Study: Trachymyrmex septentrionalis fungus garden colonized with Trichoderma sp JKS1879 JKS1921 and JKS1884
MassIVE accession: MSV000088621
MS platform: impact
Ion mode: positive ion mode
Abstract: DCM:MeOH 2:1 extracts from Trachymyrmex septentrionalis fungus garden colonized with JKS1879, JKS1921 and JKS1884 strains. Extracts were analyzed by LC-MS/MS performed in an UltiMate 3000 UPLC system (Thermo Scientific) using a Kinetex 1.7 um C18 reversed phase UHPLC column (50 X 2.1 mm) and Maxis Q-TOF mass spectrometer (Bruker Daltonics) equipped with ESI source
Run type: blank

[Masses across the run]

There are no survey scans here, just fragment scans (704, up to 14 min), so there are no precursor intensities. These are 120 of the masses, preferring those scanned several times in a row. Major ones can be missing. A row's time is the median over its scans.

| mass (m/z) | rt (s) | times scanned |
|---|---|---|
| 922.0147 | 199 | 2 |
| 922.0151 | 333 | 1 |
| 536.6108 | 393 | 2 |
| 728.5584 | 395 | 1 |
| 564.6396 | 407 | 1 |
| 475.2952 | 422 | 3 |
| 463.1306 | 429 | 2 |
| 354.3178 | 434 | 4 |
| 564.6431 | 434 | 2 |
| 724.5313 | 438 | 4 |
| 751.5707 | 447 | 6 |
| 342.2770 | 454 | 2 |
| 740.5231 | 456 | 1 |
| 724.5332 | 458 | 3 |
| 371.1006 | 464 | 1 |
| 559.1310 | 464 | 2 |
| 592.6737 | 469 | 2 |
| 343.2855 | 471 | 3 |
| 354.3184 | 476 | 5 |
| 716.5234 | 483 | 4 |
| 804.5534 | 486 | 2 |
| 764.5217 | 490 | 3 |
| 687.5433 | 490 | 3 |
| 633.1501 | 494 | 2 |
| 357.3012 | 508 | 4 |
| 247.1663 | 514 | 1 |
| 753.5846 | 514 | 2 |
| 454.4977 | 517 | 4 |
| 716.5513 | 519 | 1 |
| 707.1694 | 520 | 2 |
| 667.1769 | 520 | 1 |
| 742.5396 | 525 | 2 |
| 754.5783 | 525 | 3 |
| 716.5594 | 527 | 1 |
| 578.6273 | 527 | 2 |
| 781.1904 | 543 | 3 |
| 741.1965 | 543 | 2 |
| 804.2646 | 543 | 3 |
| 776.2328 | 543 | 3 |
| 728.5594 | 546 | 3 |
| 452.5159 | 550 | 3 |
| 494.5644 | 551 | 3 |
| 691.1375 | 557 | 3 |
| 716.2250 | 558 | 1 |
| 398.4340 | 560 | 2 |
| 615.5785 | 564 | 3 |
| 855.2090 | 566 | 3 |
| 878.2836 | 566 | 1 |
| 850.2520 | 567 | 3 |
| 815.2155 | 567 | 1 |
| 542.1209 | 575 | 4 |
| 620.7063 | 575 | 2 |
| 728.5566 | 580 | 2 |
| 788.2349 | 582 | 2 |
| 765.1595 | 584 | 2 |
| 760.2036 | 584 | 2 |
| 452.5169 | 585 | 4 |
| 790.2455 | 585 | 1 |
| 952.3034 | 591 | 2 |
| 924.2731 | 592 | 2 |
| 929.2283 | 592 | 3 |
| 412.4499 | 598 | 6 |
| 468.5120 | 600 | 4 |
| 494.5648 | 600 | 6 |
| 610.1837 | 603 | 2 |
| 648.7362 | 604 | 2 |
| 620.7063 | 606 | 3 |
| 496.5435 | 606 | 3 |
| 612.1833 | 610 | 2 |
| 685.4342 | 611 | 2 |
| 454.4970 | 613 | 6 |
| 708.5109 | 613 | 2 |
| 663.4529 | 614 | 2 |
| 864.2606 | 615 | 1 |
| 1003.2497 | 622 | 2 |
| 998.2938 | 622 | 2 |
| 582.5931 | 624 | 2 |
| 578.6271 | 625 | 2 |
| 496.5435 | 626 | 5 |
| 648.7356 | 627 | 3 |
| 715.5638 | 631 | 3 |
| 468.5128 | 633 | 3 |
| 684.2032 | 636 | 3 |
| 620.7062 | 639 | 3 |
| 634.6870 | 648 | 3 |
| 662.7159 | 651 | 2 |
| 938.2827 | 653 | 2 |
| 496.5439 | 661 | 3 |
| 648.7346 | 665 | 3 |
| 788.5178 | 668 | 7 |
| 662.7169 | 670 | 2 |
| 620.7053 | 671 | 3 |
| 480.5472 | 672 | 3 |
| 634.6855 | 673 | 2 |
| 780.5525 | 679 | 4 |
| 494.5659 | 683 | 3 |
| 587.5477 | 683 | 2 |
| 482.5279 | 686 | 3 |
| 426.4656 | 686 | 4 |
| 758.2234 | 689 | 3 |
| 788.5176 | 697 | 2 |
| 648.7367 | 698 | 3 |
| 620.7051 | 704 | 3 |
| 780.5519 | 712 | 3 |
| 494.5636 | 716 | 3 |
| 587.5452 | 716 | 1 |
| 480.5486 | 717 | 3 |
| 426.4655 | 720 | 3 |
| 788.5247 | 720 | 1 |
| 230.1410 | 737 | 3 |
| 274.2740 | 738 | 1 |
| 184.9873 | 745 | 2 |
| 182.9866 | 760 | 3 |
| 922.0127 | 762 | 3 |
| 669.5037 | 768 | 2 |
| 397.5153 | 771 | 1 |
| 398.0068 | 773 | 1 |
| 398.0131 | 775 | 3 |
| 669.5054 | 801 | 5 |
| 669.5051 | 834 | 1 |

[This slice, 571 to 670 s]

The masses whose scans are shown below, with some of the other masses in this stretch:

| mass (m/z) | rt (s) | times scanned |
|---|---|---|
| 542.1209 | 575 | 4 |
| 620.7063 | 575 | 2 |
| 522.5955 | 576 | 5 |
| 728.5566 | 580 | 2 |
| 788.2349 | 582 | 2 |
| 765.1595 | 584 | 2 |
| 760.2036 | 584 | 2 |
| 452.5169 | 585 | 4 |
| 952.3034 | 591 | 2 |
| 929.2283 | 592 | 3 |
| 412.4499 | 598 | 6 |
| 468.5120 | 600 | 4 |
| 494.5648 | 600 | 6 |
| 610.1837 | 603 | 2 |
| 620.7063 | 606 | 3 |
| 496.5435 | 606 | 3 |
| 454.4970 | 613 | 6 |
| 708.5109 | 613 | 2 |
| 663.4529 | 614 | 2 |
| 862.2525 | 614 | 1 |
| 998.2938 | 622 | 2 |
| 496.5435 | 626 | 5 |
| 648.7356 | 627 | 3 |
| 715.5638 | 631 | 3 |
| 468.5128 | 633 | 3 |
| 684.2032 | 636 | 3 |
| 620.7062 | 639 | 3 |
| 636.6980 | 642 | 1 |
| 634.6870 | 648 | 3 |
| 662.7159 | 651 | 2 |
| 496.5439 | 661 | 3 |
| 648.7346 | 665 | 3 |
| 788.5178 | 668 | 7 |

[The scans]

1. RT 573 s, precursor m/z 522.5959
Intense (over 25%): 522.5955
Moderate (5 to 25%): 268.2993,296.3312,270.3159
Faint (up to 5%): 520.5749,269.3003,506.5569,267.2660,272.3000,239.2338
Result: The ion is C36H76N+.

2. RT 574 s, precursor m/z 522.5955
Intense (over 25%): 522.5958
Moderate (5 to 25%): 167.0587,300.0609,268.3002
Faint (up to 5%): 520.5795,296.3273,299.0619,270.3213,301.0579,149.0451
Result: Best ion formula, uncertain: C36H76N+.

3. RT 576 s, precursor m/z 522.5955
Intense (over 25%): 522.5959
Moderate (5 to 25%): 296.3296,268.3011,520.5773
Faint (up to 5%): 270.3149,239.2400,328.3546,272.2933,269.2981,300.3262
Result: Best ion formula, uncertain: C36H76N+.

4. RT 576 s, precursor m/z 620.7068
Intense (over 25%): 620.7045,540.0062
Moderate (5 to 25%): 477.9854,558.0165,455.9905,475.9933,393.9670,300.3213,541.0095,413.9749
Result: Reads as inorganic or metal-containing ion. Estimated probability 0.80.

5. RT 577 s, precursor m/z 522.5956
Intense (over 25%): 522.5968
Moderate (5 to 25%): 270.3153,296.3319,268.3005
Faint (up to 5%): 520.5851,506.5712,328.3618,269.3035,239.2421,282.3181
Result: Best ion formula, uncertain: C36H76N+. This scan alone may not settle the call. Estimated probability 0.78.
Assigned peaks:
  268.3005 = C18H38N+
  270.3153 = C18H40N+
  282.3181 = C19H40N+
  296.3319 = C20H42N+
  506.5712 = C35H72N+ (CH4 lost)
  522.5968 = C36H76N+ (precursor)

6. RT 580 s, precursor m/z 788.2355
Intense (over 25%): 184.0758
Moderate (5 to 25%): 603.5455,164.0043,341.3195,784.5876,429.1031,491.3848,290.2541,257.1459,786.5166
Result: Reads as siloxane background ion. This scan alone may not settle the call. Estimated probability 0.93.

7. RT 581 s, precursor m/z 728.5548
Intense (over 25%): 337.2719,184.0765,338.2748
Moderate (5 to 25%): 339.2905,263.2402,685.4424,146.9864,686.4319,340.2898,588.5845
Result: The ion is C41H79NO7P+.

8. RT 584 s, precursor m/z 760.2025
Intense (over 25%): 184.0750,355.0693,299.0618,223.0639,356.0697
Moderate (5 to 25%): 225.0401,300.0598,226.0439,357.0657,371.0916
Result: Reads as siloxane background ion. This scan alone may not settle the call. Estimated probability 0.93.

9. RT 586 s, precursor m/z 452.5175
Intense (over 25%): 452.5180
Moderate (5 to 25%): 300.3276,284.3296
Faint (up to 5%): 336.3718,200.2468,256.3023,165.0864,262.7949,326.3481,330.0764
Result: Best ion formula, uncertain: C31H66N+.

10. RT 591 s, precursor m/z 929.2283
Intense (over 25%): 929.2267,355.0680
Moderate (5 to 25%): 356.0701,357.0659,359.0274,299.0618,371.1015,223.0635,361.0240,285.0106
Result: Reads as siloxane background ion. Estimated probability 0.95.

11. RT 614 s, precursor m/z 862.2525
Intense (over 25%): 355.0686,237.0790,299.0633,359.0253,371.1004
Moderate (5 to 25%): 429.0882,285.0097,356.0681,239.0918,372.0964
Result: Reads as siloxane background ion. Estimated probability 0.95.

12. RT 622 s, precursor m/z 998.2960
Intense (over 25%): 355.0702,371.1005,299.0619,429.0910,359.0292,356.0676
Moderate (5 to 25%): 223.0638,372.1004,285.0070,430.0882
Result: Reads as siloxane background ion. Estimated probability 0.95.

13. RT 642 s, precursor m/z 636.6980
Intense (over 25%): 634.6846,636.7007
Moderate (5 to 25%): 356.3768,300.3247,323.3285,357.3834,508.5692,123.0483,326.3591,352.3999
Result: Formula candidates: C43H90NO+, score 0.10. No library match.

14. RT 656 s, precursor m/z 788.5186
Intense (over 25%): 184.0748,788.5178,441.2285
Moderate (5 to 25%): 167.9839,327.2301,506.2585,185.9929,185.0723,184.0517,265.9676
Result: Best ion formula, uncertain: C43H76NNaO8P+. Estimated probability 0.51.
Assigned peaks:
  167.9839 = C4H4NNaO3P+
  185.9929 = C4H6NNaO4P+
  788.5178 = C43H76NNaO8P+ (precursor)

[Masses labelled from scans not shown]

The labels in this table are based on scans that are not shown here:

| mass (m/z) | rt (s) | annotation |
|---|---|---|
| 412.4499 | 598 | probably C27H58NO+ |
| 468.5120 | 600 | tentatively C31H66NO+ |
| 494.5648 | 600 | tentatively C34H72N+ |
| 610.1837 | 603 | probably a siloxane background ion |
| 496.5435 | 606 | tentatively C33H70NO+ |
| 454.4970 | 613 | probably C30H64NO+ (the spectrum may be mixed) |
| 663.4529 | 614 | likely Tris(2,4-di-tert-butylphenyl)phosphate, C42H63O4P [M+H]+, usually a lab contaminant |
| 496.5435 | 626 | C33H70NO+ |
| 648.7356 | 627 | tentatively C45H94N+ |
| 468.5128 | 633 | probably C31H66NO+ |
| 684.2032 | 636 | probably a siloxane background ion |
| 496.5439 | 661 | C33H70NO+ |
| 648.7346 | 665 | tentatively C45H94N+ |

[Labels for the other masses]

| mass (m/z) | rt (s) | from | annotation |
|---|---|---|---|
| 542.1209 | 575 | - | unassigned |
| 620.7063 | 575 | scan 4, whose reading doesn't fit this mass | unassigned |
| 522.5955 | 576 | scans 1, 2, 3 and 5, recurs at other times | probably C36H76N+ (perhaps background, or a peak's tail) |
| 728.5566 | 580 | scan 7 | probably C41H79NO7P+ |
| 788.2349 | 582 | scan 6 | probably a siloxane background ion |
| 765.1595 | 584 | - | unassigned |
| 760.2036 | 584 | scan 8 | probably a siloxane background ion |
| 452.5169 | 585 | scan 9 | tentatively C31H66N+ |
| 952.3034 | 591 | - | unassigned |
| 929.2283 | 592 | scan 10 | probably a siloxane background ion |
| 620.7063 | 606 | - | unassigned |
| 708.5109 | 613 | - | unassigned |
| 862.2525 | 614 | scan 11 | probably a siloxane background ion |
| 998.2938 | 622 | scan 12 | probably a siloxane background ion |
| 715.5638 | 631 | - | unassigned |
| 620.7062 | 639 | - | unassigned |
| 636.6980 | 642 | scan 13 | unassigned |
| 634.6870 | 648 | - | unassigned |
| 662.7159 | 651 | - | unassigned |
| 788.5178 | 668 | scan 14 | tentatively C43H76NNaO8P+ |